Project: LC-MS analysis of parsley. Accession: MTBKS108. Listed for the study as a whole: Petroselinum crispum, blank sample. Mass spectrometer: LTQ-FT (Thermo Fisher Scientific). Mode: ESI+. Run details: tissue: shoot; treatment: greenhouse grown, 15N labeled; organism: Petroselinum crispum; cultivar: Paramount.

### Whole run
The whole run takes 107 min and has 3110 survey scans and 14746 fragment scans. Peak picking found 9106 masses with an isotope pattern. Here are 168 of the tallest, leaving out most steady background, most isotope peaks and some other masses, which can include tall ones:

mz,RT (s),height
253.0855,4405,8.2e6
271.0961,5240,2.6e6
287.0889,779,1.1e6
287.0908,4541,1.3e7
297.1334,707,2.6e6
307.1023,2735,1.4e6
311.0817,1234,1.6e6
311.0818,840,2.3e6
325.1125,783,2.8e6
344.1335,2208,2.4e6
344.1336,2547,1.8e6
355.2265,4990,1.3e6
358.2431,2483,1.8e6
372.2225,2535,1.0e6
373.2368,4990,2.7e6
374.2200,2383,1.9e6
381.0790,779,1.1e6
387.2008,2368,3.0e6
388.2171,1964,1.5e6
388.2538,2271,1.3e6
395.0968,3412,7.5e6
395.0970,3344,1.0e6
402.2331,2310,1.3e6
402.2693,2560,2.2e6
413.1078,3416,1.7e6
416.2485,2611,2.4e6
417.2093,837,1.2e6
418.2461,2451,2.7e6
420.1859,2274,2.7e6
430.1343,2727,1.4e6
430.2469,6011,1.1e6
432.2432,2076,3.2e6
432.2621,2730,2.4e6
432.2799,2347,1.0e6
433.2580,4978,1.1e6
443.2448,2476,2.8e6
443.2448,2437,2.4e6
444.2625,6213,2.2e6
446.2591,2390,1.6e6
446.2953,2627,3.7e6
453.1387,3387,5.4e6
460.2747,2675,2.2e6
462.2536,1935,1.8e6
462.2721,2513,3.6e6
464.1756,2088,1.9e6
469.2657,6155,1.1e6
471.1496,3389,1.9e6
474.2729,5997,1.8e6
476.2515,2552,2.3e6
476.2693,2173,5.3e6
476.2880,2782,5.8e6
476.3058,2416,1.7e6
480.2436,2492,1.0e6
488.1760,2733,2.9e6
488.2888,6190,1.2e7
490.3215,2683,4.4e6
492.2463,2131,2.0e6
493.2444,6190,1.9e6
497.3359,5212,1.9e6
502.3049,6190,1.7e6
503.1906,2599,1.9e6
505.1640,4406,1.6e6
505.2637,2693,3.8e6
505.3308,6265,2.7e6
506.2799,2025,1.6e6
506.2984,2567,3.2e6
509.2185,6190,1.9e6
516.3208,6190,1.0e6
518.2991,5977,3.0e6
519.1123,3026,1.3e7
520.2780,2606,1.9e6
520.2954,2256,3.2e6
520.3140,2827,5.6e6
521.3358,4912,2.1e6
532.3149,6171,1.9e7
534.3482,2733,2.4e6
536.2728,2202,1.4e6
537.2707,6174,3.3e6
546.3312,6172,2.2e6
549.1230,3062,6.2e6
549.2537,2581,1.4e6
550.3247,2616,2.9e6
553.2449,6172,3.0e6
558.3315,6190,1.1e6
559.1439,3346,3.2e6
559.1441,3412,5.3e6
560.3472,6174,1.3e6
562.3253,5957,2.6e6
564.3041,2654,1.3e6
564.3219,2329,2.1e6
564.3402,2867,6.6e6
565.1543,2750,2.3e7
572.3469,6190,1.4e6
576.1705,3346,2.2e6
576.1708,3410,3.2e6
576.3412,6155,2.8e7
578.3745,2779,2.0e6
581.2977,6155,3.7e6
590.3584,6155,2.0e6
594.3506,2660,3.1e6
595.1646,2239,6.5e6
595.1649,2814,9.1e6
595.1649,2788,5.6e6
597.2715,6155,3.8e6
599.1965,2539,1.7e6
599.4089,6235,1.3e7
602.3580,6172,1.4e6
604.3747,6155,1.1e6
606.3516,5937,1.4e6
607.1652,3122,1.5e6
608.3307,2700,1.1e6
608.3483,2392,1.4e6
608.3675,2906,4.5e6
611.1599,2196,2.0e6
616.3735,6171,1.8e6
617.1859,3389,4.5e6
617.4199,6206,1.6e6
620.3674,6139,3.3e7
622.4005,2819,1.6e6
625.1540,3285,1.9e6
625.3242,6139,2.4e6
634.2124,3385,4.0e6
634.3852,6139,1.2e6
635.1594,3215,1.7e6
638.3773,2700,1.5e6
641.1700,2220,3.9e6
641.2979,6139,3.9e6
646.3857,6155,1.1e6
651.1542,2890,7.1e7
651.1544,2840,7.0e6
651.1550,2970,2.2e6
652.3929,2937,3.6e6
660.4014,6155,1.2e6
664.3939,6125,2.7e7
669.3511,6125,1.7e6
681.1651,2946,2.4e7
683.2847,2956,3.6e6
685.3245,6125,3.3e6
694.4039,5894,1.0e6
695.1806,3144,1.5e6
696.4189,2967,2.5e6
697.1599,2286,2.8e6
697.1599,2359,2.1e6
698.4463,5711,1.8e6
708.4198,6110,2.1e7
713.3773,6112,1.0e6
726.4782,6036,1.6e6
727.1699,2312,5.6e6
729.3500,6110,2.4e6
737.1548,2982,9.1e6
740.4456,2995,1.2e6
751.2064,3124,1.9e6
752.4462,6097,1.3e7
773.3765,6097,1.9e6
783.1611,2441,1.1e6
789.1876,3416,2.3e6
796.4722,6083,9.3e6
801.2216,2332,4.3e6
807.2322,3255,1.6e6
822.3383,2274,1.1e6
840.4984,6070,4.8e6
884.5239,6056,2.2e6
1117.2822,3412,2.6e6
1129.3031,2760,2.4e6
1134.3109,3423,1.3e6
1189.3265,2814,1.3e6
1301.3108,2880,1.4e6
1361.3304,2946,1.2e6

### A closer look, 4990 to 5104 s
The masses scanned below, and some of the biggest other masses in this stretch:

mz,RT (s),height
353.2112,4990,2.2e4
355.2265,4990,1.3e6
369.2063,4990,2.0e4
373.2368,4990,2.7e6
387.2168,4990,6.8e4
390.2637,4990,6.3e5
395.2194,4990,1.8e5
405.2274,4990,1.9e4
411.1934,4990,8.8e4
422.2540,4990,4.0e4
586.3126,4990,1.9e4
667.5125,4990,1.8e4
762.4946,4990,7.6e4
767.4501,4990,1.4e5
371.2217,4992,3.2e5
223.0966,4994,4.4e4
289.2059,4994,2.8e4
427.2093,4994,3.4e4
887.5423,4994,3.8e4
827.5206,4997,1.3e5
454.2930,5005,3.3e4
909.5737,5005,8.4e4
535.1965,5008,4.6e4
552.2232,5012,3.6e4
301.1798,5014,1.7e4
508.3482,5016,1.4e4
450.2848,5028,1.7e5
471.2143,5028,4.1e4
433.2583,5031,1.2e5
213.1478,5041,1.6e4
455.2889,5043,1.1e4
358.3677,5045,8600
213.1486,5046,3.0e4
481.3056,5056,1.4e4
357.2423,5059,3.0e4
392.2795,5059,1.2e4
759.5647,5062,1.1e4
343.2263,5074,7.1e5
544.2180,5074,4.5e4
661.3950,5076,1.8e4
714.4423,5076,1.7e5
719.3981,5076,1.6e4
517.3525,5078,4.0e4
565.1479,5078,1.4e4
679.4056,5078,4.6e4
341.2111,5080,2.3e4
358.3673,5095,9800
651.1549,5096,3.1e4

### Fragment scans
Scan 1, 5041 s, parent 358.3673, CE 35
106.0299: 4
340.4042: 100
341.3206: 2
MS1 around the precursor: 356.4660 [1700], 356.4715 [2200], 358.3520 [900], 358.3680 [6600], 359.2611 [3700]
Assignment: Ion formula probably C22H48NO2+. This scan alone may not settle the call. Much of the strong signal is not assigned to this ion.

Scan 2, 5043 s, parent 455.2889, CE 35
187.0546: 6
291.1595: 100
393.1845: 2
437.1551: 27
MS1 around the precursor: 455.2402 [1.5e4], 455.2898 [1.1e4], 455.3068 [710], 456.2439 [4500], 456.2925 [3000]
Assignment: Candidate ion formulas, none certain: C27H39N2O4+ 0.09. The spectrum may be mixed.

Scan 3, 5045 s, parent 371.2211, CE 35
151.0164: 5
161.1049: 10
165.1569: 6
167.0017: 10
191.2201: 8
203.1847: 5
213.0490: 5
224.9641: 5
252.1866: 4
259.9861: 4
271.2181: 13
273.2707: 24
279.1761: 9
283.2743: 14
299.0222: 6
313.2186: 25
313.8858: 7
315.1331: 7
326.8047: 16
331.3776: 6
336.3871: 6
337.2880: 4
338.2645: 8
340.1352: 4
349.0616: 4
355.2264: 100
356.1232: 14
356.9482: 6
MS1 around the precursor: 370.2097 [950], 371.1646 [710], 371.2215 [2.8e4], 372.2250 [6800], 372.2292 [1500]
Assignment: Ion formula probably C23H31O4+.

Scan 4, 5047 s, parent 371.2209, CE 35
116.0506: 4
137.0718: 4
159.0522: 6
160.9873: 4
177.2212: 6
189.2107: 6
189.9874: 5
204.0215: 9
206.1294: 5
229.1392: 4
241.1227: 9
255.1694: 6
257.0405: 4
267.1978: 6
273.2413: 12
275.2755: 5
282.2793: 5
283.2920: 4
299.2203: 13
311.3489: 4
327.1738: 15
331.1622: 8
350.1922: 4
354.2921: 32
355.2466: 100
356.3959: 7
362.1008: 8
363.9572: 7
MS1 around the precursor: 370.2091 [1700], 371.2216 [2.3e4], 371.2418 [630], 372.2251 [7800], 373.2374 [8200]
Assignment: Ion formula probably C23H31O4+. This scan alone may not settle the call. Much of the strong signal is not assigned to this ion.

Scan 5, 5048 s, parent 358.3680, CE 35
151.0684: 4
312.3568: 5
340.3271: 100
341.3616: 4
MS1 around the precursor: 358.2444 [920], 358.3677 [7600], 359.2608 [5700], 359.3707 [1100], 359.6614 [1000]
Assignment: Ion formula probably C22H48NO2+. Much of the strong signal is not assigned to this ion.

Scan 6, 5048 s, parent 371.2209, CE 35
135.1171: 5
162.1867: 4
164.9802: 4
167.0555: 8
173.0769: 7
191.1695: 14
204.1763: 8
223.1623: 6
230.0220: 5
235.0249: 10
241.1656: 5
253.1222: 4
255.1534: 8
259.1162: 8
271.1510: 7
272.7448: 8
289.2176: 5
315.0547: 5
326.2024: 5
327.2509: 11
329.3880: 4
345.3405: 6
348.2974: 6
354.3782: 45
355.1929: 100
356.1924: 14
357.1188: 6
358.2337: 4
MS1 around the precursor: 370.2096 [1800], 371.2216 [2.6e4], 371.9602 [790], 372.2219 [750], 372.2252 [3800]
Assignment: Ion formula probably C23H31O4+. This scan alone may not settle the call.

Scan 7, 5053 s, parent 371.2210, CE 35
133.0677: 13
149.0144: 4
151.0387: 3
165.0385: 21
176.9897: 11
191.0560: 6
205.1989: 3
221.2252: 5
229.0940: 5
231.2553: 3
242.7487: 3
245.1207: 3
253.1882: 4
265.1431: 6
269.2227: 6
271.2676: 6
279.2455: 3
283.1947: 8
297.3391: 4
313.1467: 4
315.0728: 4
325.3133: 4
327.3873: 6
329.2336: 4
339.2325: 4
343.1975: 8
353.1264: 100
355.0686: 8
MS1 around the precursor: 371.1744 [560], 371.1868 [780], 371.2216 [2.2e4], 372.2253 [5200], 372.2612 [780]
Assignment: Ion formula probably C23H31O4+. This scan alone may not settle the call. Much of the strong signal is not assigned to this ion.

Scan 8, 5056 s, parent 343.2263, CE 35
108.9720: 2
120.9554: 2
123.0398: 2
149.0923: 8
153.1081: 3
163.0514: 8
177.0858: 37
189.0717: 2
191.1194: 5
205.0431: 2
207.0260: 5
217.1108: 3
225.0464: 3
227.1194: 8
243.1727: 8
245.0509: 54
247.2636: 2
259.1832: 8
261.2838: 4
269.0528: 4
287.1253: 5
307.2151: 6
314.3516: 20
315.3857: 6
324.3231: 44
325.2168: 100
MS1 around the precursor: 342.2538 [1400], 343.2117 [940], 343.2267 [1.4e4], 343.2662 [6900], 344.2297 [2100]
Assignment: Ion formula probably C22H31O3+. Much of the strong signal is not assigned to this ion.

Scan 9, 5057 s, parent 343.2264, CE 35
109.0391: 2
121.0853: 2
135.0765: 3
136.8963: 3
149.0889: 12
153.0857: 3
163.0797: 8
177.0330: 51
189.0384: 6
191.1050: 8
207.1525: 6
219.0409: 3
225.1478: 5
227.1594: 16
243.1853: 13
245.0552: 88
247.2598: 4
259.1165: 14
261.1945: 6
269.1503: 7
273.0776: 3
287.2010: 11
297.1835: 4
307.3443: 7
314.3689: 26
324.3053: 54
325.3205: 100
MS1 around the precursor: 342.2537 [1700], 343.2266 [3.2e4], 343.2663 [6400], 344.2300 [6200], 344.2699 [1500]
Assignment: Ion formula probably C22H31O3+. Much of the strong signal is not assigned to this ion.

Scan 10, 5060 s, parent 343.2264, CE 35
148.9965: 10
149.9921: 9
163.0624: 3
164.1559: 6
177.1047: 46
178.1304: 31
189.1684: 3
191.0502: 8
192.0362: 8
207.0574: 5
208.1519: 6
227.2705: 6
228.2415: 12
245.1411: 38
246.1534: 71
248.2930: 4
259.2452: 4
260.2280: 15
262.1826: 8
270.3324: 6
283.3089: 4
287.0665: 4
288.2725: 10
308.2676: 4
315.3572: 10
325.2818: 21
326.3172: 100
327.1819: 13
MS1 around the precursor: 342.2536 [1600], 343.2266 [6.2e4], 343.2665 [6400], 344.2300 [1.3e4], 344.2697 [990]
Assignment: Ion formula probably C22H31O3+. This scan alone may not settle the call. Much of the strong signal is not assigned to this ion.

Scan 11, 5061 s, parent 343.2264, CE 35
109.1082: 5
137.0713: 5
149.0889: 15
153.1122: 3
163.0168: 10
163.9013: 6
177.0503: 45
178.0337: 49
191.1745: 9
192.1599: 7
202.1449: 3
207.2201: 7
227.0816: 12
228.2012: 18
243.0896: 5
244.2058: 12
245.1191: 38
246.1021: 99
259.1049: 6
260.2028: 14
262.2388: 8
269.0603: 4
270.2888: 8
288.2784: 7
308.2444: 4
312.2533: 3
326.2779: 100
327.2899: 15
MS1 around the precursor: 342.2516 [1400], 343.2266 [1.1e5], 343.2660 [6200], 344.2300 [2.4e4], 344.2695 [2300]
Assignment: Ion formula probably C22H31O3+. This scan alone may not settle the call. Much of the strong signal is not assigned to this ion.

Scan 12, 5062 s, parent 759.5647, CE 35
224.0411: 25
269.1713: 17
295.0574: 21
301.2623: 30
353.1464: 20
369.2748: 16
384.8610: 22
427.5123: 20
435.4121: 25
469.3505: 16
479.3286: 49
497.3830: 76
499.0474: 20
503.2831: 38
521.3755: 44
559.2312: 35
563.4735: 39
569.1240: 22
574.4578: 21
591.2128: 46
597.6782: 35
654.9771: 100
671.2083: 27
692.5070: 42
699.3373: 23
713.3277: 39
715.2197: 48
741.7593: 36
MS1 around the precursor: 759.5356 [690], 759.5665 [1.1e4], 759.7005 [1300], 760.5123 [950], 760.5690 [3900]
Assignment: Ion formula probably C41H80N2O8P+.

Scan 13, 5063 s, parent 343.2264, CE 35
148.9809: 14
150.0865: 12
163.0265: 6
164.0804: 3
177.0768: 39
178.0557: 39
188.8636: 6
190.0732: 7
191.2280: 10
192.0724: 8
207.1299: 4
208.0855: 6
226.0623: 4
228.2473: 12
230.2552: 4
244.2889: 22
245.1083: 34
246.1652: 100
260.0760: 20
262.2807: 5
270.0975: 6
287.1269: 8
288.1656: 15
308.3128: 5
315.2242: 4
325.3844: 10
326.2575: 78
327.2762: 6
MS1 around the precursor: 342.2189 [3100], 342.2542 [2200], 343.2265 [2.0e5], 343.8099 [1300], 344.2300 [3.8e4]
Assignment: Ion formula probably C22H31O3+. This scan alone may not settle the call. Much of the strong signal is not assigned to this ion.

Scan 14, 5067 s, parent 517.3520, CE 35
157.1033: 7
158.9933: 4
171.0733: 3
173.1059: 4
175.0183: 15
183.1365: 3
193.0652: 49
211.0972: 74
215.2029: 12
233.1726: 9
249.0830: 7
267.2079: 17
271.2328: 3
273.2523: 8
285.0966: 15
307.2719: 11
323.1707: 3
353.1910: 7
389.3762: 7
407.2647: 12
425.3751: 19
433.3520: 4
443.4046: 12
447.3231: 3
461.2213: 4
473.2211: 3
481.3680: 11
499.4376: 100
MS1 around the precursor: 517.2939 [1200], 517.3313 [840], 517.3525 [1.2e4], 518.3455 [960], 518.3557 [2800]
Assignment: Ion formula probably C31H49O6+. Much of the strong signal is not assigned to this ion.

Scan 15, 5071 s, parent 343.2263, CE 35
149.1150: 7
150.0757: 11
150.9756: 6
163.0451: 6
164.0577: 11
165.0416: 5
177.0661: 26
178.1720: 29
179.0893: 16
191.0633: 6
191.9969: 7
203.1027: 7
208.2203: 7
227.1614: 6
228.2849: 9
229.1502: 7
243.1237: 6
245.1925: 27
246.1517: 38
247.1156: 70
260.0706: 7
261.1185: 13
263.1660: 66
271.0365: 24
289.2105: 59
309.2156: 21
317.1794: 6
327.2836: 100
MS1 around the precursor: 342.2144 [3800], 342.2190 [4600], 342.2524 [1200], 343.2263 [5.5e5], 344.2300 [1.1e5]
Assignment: Ion formula probably C22H31O3+. This scan alone may not settle the call. Much of the strong signal is not assigned to this ion.

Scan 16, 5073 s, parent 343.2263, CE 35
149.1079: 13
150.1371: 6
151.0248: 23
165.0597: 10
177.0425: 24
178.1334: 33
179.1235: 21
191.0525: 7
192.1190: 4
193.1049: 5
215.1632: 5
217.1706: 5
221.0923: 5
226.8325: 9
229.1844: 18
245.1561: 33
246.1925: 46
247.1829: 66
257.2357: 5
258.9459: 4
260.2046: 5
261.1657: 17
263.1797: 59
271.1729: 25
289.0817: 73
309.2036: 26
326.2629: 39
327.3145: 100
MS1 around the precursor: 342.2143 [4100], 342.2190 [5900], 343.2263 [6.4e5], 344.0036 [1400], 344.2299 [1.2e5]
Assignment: Ion formula probably C22H31O3+. This scan alone may not settle the call. Much of the strong signal is not assigned to this ion.

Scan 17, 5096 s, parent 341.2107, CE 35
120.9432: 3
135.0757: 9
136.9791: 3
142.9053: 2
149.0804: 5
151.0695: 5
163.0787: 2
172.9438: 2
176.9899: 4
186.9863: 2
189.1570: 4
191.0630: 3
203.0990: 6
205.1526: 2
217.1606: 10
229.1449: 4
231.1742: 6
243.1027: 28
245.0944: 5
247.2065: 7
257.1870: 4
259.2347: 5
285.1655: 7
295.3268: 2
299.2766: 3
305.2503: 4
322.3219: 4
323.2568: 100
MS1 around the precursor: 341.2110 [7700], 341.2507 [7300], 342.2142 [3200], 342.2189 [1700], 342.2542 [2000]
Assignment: Ion formula C22H29O3+; adduct and structure open. This scan alone may not settle the call. Much of the strong signal is not assigned to this ion. The spectrum may be mixed.

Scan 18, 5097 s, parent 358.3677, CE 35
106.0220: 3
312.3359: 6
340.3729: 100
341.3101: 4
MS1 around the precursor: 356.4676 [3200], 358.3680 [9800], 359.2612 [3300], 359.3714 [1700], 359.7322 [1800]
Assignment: Ion formula probably C22H48NO2+. Much of the strong signal is not assigned to this ion.

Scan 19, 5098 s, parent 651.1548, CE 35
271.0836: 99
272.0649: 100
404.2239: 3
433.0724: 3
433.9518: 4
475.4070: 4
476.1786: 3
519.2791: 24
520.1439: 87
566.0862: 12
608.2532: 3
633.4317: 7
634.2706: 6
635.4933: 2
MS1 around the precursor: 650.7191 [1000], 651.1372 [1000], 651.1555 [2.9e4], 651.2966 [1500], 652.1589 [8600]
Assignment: Ion formula C29H31O17+; adduct and structure open. This scan alone may not settle the call.

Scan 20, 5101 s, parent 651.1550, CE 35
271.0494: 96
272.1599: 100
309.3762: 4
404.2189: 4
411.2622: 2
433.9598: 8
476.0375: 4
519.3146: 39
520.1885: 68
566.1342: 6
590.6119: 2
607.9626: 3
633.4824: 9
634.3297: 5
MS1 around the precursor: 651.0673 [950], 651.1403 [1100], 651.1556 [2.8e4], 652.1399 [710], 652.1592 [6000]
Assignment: Ion formula C29H31O17+; adduct and structure open. This scan alone may not settle the call. Much of the strong signal is not assigned to this ion.

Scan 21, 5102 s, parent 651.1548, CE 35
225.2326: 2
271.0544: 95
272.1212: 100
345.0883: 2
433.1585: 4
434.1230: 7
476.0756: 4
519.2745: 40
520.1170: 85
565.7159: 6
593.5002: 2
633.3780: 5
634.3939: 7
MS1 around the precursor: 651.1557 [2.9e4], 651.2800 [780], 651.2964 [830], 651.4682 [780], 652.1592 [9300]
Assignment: Ion formula C29H31O17+; adduct and structure open. This scan alone may not settle the call.

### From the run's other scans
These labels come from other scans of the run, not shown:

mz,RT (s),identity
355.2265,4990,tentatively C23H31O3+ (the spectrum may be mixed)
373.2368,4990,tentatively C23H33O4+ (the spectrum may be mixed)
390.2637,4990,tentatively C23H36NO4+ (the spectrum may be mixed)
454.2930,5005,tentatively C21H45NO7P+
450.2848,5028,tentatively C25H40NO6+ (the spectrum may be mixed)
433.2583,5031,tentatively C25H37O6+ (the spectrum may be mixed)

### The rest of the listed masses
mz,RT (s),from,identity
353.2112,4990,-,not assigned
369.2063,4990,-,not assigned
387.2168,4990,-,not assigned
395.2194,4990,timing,probably [M+Na]+ of the molecule that gives 373.2368 (tentatively C23H32O4)
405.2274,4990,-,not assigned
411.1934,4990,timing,probably [M+K]+ of the molecule that gives 373.2368 (tentatively C23H32O4)
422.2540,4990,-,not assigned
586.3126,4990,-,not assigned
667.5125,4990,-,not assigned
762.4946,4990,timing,probably [2M+NH4]+ of the molecule that gives 373.2368 (tentatively C23H32O4)
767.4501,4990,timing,probably [2M+Na]+ of the molecule that gives 373.2368 (tentatively C23H32O4)
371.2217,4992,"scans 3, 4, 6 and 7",tentatively C23H31O4+
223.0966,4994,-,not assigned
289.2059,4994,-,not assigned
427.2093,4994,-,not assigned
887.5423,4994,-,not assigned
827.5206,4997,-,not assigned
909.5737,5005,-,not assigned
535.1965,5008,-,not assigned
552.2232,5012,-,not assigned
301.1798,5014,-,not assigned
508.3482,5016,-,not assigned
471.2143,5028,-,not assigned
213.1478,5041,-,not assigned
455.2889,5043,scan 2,not assigned
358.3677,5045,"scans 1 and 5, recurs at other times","tentatively C22H48NO2+ (the spectrum may be mixed) (perhaps background, or a peak's tail)"
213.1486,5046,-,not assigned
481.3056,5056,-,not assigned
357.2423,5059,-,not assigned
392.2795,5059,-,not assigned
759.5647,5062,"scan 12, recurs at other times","tentatively C41H80N2O8P+ (perhaps background, or a peak's tail)"
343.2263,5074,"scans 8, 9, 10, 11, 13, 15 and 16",tentatively C22H31O3+ (the spectrum may be mixed)
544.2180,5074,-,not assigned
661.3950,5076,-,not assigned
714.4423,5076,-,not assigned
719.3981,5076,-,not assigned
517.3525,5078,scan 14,tentatively C31H49O6+ (the spectrum may be mixed)
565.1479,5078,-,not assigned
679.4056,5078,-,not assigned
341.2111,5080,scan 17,probably C22H29O3+ (the spectrum may be mixed)
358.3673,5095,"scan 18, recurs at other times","tentatively C22H48NO2+ (the spectrum may be mixed) (perhaps background, or a peak's tail)"
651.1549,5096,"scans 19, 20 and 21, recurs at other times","probably C29H31O17+ (perhaps background, or a peak's tail)"

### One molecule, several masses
- At 4990 s, 5 masses probably come from one molecule, C23H32O4: 373.2368 [M+H]+, 395.2194 [M+Na]+, 411.1934 [M+K]+, 767.4501 [2M+Na]+ and 762.4946 [2M+NH4]+.